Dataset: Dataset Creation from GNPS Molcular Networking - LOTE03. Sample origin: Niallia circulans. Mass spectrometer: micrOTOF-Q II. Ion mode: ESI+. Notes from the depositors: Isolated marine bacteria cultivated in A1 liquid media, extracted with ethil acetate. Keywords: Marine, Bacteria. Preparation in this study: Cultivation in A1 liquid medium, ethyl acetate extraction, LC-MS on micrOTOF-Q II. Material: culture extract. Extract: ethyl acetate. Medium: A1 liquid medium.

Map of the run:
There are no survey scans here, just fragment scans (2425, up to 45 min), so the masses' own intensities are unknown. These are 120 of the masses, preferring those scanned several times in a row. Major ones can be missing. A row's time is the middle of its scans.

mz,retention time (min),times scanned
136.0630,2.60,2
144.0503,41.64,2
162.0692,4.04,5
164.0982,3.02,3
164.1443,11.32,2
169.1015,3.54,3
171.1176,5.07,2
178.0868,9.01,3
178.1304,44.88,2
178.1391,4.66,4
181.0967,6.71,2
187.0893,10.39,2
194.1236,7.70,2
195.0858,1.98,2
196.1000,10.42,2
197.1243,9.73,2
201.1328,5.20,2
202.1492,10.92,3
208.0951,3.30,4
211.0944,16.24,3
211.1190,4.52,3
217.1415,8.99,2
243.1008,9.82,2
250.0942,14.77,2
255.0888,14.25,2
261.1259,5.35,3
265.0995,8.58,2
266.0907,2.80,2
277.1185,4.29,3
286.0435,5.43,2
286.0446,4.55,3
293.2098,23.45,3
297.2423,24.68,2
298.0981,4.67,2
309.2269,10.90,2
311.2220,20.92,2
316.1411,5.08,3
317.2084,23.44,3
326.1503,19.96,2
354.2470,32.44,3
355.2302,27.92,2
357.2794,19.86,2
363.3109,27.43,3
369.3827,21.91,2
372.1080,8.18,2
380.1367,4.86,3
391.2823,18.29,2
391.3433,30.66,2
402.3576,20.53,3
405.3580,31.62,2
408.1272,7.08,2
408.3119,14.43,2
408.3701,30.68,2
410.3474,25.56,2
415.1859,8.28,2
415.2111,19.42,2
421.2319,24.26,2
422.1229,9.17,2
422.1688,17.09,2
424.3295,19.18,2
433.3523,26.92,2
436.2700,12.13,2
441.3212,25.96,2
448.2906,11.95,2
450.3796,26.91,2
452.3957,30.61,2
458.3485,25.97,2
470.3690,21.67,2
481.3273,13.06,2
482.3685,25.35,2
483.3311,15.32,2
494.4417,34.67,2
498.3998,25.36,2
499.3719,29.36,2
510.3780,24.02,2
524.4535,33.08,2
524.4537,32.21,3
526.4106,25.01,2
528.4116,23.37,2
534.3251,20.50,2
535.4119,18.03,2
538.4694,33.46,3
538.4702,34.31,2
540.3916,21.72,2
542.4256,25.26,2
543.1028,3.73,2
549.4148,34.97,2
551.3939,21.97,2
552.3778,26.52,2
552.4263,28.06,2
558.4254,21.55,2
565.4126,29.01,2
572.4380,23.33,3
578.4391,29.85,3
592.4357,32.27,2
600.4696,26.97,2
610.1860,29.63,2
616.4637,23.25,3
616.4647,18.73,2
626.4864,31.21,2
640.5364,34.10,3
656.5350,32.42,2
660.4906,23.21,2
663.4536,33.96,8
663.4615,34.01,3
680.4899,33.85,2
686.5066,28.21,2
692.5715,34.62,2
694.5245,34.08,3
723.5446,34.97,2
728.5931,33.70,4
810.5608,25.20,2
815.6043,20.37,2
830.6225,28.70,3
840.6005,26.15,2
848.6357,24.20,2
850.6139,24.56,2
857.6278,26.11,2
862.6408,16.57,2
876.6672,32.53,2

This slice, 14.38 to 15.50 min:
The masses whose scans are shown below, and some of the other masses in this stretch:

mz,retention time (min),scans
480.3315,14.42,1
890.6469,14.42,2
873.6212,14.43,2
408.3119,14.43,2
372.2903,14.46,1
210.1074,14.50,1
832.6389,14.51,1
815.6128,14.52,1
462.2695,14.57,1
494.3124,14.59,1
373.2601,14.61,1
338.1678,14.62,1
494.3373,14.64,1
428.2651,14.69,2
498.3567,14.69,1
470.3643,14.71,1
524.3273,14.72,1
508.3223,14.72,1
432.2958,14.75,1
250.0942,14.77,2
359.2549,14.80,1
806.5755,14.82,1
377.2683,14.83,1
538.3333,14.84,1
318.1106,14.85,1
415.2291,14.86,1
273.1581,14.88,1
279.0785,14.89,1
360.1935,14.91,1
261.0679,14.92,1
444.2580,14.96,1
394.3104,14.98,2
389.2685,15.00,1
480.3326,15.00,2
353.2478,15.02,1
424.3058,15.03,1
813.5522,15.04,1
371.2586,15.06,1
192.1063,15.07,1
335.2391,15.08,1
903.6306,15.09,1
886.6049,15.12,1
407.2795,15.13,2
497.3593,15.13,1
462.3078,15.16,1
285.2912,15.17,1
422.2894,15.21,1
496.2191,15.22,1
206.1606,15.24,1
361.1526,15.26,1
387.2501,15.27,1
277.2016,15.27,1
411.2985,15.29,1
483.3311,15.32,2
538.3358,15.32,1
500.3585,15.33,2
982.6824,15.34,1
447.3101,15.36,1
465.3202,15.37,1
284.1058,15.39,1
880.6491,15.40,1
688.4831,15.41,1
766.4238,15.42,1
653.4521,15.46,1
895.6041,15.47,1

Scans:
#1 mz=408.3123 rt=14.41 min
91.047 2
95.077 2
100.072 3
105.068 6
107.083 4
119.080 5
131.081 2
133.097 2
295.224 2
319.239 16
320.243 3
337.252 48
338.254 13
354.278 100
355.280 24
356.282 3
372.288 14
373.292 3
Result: Losses from the precursor: 3 H2O to 354.278. Ranked ion formulas (unconfirmed): C24H42NO4+ 0.51. If C24H42NO4+: fragment formulas: 372.288 C24H38NO2+, 354.278 C24H36NO+, 337.252 C24H33O+. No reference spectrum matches.

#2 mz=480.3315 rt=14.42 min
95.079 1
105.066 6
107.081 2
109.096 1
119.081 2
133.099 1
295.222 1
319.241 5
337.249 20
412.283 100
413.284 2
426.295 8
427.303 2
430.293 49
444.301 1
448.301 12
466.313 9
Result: Ion C27H46NO6+, likely [M+H]+ of C27H45NO6; structure open. Likely class: Steroids and steroid derivatives.
Peak formulas, by exact mass: 430.293 C26H40NO4+; 319.241 C24H31+
Possible structures for C27H45NO6 [M+H]+ (probability): COC1CCC2(C)C(C1)CC(O)C1C2CC(O)C2(C)C(C(C)CCC(=O)NCC(=O)O)CCC12: 10%; COC1CC2CC(O)CCC2(C)C2CC(O)C3(C)C(C(C)CCC(=O)NCC(=O)O)CCC3C12: 8%; COC1CC2C(C(O)CC3CC(O)CCC32C)C2CCC(C(C)CCC(=O)NCC(=O)O)C12C: 5%; none of these: 77%

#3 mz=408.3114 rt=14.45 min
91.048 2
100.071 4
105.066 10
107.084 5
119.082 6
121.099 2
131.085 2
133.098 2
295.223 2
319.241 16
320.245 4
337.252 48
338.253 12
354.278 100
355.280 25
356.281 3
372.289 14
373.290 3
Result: Ion C24H42NO4+, likely [M+H]+ of C24H41NO4; structure open.
Peak formulas, by exact mass: 372.289 C24H38NO2+ loss of 2 H2O; 354.278 C24H36NO+ loss of 3 H2O; 337.252 C24H33O+; 319.241 C24H31+
Possible structures for C24H41NO4 [M+H]+ (probability): CC(CCC(N)=O)C1CCC2C3C(O)CC4CC(O)CCC4(C)C3CC(O)C12C: 17%; CC(CCC(N)=O)C1CCC2C3C(O)C(O)C4CC(O)CCC4(C)C3CCC12C (in silico): 3%; none of these: 80%

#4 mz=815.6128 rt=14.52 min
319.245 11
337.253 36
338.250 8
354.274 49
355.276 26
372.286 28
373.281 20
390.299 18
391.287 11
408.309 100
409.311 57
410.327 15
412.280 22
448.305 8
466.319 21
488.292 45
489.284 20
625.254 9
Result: Ion formula probably C48H83N2O8+. This scan alone may not settle the call.
Peak formulas, by exact mass: 489.284 C28H41O7+; 466.319 C26H44NO6+; 448.305 C26H42NO5+; 410.327 C24H44NO4+; 409.311 C28H41O2+; 390.299 C24H40NO3+; 355.276 C23H35N2O+; 338.250 C23H32NO+; 337.253 C24H33O+; 319.245 C24H31+

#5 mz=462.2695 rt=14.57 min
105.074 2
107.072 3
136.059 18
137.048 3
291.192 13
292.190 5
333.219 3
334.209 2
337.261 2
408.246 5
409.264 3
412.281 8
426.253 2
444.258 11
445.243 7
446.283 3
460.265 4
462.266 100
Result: Losses from the precursor: NH3 to 445.243, H2O to 444.258. Formula: undetermined. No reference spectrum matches.

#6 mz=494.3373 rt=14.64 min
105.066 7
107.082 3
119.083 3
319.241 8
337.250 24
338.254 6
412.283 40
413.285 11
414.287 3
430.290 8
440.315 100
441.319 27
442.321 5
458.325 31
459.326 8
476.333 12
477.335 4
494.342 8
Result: Ion formula probably C30H44N3O3+. Likely class: Steroids and steroid derivatives.
Peak formulas, by exact mass: 494.342 precursor; 440.315 C28H42NO3+ loss of C2H2N2; 412.283 C26H38NO3+ loss of C4H6N2; 319.241 C24H31+; 105.066 C3H9N2O2+
Possible structures for C30H43N3O3 [M+H]+ (probability): CC(CCc1ncc2ccncc2n1)C1CCC2C3C(O)CC4CC(O)CCC4(C)C3CC(O)C12C: 4%; CC(CCc1ncc2ncccc2n1)C1CCC2C3C(O)CC4CC(O)CCC4(C)C3CC(O)C12C: 4%; CC(CCc1ncc2cccnc2n1)C1CCC2C3C(O)CC4CC(O)CCC4(C)C3CC(O)C12C: 4%; CC(CCc1ncc2cnccc2n1)C1CCC2C3C(O)CC4CC(O)CCC4(C)C3CC(O)C12C: 3%; none of these: 85%

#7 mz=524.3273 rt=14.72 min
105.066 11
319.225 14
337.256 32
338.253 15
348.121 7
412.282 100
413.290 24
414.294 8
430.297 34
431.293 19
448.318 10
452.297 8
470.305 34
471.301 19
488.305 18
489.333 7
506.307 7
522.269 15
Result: Losses from the precursor: 2 H2O to 488.305. Formula: undetermined. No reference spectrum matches.

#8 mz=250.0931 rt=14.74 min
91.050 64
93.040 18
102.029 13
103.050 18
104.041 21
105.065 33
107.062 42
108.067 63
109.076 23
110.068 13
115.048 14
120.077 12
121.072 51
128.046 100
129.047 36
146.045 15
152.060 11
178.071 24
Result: By mass alone: 109.076 C6H9N2+. Ranked ion formulas (unconfirmed): C10H12N5O3+ 0.24. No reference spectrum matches.

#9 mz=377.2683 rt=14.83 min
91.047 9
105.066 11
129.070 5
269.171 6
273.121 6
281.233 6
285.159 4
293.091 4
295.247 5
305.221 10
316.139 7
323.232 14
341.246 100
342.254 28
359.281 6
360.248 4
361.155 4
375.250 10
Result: Ion C23H37O4+, likely [M+H]+ of C23H36O4; structure open.
Peak formulas, by exact mass: 341.246 C23H33O2+ loss of 2 H2O; 129.070 C10H9+

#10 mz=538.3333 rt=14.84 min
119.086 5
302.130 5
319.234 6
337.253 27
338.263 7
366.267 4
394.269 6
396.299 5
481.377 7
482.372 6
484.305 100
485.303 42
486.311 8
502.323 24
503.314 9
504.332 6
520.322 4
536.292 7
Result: Ranked ion formulas (unconfirmed): C29H49NO6P+ 0.31; C26H53NO6PS+ 0.12. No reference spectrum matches.

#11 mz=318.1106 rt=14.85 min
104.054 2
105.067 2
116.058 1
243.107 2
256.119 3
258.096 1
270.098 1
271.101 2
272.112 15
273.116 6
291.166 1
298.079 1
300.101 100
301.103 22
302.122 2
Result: Losses from the precursor: H2O to 300.101. Ranked ion formulas (unconfirmed): C13H21NO6P+ 0.33. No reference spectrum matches.

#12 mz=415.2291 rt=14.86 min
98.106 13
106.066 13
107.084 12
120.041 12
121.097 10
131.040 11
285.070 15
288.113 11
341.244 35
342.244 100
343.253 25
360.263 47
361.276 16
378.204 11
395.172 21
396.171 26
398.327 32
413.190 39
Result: By mass alone: 121.097 C4H13N2O2+, 106.066 C7H8N+. Formula: undetermined. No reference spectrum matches.

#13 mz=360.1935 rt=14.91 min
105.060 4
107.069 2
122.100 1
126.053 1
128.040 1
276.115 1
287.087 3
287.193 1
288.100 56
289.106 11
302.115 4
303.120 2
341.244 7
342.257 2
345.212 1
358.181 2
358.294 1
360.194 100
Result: Ion formula probably C22H25F3N+.
Peak formulas, by exact mass: 360.194 precursor; 302.115 C18H15F3N+ loss of C4H10; 288.100 C17H13F3N+ loss of C5H12
Possible structures for C22H24F3N [M+H]+ (probability): 2-hexyl-1-methyl-3-[3-(trifluoromethyl)phenyl]indole, CCCCCCc1c(-c2cccc(C(F)(F)F)c2)c2ccccc2n1C: 20%; none of these: 80%

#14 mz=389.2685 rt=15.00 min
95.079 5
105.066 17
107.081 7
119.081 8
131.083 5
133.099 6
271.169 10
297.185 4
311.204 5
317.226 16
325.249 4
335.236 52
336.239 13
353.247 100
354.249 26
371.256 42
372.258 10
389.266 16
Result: Composition C24H37O4+; not identified further. Possibly formed in the source.
Peak formulas, by exact mass: 389.266 precursor; 371.256 C24H35O3+ loss of H2O; 353.247 C24H33O2+ loss of 2 H2O; 335.236 C24H31O+ loss of 3 H2O; 317.226 C24H29+; 271.169 C18H23O2+

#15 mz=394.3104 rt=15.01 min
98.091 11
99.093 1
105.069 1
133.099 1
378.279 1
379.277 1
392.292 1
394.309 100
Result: Ion C27H40NO+, likely [M+H]+ of C27H39NO; structure open.

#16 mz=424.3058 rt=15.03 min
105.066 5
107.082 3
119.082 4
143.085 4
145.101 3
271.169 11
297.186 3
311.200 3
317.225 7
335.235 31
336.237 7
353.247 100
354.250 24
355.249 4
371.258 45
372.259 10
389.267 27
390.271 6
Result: [M+NH4]+ of C24H38O5; probably 7-Ketodeoxycholic acid, CC(CCC(=O)O)C1CCC2C3C(=O)CC4CC(O)CCC4(C)C3CC(O)C12C or a near isomer. Likely class: Steroids and steroid derivatives.
Peak formulas, by exact mass: 389.267 C24H37O4+ loss of H2O + NH3; 371.258 C24H35O3+ loss of 2 H2O + NH3; 353.247 C24H33O2+; 335.235 C24H31O+; 143.085 C11H11+
Possible structures for C24H38O5 [M+NH4]+ (probability): 7-Ketodeoxycholic acid, CC(CCC(=O)O)C1CCC2C3C(=O)CC4CC(O)CCC4(C)C3CC(O)C12C: 47%; none of these: 53%

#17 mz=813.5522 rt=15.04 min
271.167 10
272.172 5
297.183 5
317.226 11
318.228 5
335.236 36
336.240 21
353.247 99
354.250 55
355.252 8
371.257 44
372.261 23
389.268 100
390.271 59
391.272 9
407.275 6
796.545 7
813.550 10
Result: Elutes with scan 16, and the two masses fit one molecule, C24H38O5, as [M+NH4]+ there and [2M+H]+ here. So this ion is probably C48H77O10+.
Peak formulas, by exact mass: 813.550 precursor; 407.275 C31H35+; 389.268 C24H37O4+; 371.257 C24H35O3+; 353.247 C24H33O2+; 335.236 C24H31O+; 317.226 C24H29+

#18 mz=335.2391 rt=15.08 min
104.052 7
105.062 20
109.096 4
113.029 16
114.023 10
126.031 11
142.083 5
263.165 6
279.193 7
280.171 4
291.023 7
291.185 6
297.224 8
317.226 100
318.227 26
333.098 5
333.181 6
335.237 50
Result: Ranked ion formulas (unconfirmed): C24H31O+ 0.50. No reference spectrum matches.

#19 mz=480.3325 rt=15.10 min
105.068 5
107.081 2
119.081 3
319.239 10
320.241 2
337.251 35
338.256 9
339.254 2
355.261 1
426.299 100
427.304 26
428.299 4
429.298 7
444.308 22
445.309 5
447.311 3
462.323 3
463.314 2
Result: Ion C27H46NO6+, likely [M+H]+ of C27H45NO6; structure open.
Peak formulas, by exact mass: 444.308 C27H42NO4+ loss of 2 H2O; 428.299 C23H42NO6+ loss of C4H4; 426.299 C27H40NO3+ loss of 3 H2O; 337.251 C24H33O+

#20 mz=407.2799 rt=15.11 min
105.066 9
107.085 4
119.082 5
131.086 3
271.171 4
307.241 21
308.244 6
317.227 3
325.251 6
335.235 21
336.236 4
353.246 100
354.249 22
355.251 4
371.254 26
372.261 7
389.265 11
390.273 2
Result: Ion formula probably C24H39O5+. This spectrum alone may not be enough to confirm it.
Peak formulas, by exact mass: 353.246 C24H33O2+ loss of 3 H2O; 335.235 C24H31O+; 325.251 C23H33O+; 307.241 C23H31+; 107.085 C8H11+

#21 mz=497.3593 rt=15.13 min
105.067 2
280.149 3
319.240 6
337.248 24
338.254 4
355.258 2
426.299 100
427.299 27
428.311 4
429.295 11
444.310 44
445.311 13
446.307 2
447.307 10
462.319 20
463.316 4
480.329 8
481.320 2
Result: [M+NH4]+ of C27H45NO6; probably Ala-CA, CC(NC(=O)CCC(C)C1CCC2C3C(O)CC4CC(O)CCC4(C)C3CC(O)C12C)C(=O)O or a near isomer.
Peak formulas, by exact mass: 480.329 C27H46NO6+ loss of NH3; 463.316 C26H43N2O5+; 462.319 C27H44NO5+ loss of H2O + NH3; 444.310 C27H42NO4+ loss of 2 H2O + NH3; 429.295 C22H41N2O6+ loss of C5H8; 427.299 C26H39N2O3+; 426.299 C27H40NO3+; 337.248 C19H33N2O3+; 319.240 C19H31N2O2+

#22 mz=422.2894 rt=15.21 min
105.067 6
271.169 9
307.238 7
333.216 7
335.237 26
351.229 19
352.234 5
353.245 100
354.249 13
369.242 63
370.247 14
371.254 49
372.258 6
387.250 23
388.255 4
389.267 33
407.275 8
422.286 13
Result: Ion formula probably C24H40NO5+. This ion alone may not settle the call.

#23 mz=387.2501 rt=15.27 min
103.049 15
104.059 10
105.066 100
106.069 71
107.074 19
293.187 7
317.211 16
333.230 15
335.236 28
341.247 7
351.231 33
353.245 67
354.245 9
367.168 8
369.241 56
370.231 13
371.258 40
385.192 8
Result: Composition C24H35O4+; not identified further. This scan alone may not settle the call.

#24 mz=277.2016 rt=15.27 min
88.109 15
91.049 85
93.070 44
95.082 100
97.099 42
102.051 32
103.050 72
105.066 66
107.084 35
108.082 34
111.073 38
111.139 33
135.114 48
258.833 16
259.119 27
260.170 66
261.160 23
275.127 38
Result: By mass alone: 108.082 C7H10N+. Formula: undetermined. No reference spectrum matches.

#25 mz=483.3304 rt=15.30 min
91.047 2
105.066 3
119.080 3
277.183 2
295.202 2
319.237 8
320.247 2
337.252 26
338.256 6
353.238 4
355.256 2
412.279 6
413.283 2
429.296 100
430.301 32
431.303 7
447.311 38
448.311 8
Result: Ion formula probably C27H47O7+. This ion alone may not settle the call.

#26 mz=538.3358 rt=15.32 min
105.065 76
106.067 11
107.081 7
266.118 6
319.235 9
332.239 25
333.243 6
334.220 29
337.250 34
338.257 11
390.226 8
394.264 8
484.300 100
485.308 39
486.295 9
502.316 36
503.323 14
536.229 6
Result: Ion formula probably C29H48NO8+.
Peak formulas, by exact mass: 502.316 C29H44NO6+ loss of 2 H2O; 485.308 C26H45O8+ loss of C3H3N; 390.226 C22H32NO5+; 266.118 C17H16NO2+

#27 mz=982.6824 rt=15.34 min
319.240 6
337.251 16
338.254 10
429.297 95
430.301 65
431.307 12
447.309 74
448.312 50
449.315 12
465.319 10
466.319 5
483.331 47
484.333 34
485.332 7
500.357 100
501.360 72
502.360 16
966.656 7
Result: Ion C54H96NO14+, likely [2M+NH4]+ of C27H46O7; structure open. This ion alone may not settle the call.
Peak formulas, by exact mass: 966.656 C53H92NO14+ loss of CH4; 501.360 C31H49O5+; 483.331 C27H47O7+; 466.319 C26H44NO6+; 447.309 C27H43O5+; 429.297 C27H41O4+; 338.254 C16H36NO6+; 337.251 C24H33O+

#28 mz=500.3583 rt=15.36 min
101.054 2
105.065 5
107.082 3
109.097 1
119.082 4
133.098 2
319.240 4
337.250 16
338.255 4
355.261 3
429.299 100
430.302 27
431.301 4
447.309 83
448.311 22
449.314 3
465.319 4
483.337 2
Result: Appears at about the same time as scan 27, and the two masses fit one molecule, C27H46O7, as [2M+NH4]+ there and [M+NH4]+ here. The ion is then C27H50NO7+.
Peak formulas, by exact mass: 447.309 C27H43O5+ loss of 2 H2O + NH3; 429.299 C27H41O4+; 337.250 C24H33O+
Possible structures for C27H46O7 [M+NH4]+ (probability): CC(CCC(=O)OCC(O)CO)C1CCC2C3C(O)CC4CC(O)CCC4(C)C3CC(O)C12C (in silico): 9%; CC(CCC(=O)OC(CO)CO)C1CCC2C3C(O)CC4CC(O)CCC4(C)C3CC(O)C12C (in silico): 3%; none of these: 88%

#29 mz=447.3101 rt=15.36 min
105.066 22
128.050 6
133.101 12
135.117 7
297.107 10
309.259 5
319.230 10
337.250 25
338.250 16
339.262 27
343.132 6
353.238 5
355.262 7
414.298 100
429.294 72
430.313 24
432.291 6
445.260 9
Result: Comes out with scan 27, and together they fit one molecule, C27H46O7, as [2M+NH4]+ there and [M+H-2H2O]+ here. That would make the ion C27H43O5+.

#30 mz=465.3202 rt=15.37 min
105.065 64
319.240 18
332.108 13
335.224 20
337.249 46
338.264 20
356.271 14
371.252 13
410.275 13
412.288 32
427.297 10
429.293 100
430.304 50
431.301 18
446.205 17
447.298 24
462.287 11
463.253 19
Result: Appears at about the same time as scan 27, and together they fit one molecule, C27H46O7, as [2M+NH4]+ there and [M+H-H2O]+ here. So this ion is probably C27H45O6+.

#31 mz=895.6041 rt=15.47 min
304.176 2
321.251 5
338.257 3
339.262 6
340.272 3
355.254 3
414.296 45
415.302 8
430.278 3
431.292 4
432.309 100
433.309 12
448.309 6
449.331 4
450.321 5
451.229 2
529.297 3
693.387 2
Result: Ion formula probably C52H83N2O10+. This ion alone may not settle the call.
Peak formulas, by exact mass: 450.321 C26H44NO5+; 415.302 C30H39O+; 339.262 C19H35N2O3+

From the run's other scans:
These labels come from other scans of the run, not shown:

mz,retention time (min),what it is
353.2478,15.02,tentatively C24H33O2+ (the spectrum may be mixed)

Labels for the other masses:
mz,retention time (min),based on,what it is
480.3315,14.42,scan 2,probably C27H45NO6 [M+H]+
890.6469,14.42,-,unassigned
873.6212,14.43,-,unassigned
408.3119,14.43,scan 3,probably C24H41NO4 [M+H]+
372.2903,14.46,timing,probably [M+H-2H2O]+ of the molecule that gives 408.3119 (C24H41NO4)
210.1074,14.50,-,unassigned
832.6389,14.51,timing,probably [2M+NH4]+ of the molecule that gives 408.3119 (C24H41NO4)
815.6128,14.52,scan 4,tentatively C48H83N2O8+
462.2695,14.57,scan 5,unassigned
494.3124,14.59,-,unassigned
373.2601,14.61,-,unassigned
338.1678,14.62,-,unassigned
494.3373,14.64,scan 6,tentatively C30H44N3O3+
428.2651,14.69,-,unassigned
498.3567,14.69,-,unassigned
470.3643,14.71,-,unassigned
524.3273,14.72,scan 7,unassigned
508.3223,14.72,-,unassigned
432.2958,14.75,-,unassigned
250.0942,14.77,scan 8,unassigned
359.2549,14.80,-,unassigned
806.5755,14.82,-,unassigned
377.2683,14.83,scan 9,probably C23H36O4 [M+H]+
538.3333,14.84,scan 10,unassigned
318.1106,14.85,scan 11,unassigned
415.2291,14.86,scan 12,unassigned
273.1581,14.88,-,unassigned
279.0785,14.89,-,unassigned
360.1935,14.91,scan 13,tentatively C22H25F3N+
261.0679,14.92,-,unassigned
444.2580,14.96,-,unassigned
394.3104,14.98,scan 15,probably C27H39NO [M+H]+
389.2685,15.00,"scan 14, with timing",probably [M+H-H2O]+ of the molecule that gives 424.3058 (likely 7-Ketodeoxycholic acid or an isomer)
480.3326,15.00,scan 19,probably C27H45NO6 [M+H]+
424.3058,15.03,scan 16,"likely 7-Ketodeoxycholic acid or an isomer, C24H38O5 [M+NH4]+"
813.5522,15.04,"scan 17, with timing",probably [2M+H]+ of the molecule that gives 424.3058 (likely 7-Ketodeoxycholic acid or an isomer)
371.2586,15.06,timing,probably [M+H-2H2O]+ of the molecule that gives 424.3058 (likely 7-Ketodeoxycholic acid or an isomer)
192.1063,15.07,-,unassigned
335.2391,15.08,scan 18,unassigned
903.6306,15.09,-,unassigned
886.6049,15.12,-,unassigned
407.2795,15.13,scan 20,tentatively C24H39O5+
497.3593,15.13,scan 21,"likely Ala-CA or an isomer, C27H45NO6 [M+NH4]+"
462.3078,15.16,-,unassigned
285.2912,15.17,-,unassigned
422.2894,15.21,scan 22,tentatively C24H40NO5+
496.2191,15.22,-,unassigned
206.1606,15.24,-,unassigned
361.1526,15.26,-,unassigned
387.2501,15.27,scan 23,probably C24H35O4+
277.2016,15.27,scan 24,unassigned
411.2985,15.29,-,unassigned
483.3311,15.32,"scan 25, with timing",probably [M+H]+ of the molecule that gives 500.3585 (C27H46O7)
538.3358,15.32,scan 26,tentatively C29H48NO8+
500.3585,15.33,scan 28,probably C27H46O7 [M+NH4]+
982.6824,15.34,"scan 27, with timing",probably [2M+NH4]+ of the molecule that gives 500.3585 (C27H46O7)
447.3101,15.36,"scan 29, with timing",probably [M+H-2H2O]+ of the molecule that gives 500.3585 (C27H46O7)
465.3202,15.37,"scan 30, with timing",probably [M+H-H2O]+ of the molecule that gives 500.3585 (C27H46O7)
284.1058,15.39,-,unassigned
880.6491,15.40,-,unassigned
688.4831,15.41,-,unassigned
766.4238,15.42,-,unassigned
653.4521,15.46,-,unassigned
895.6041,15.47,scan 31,tentatively C52H83N2O10+

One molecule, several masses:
- At 14.43 min, 3 masses probably come from one molecule, C24H41NO4: 408.3119 [M+H]+, 372.2903 [M+H-2H2O]+ and 832.6389 [2M+NH4]+.
- At 15.03 min, 4 masses probably come from one molecule, likely 7-Ketodeoxycholic acid or an isomer (C24H38O5): 424.3058 [M+NH4]+, 389.2685 [M+H-H2O]+, 371.2586 [M+H-2H2O]+ and 813.5522 [2M+H]+.
- At 15.33 min, 5 masses probably come from one molecule, C27H46O7: 500.3585 [M+NH4]+, 483.3311 [M+H]+, 465.3202 [M+H-H2O]+, 447.3101 [M+H-2H2O]+ and 982.6824 [2M+NH4]+.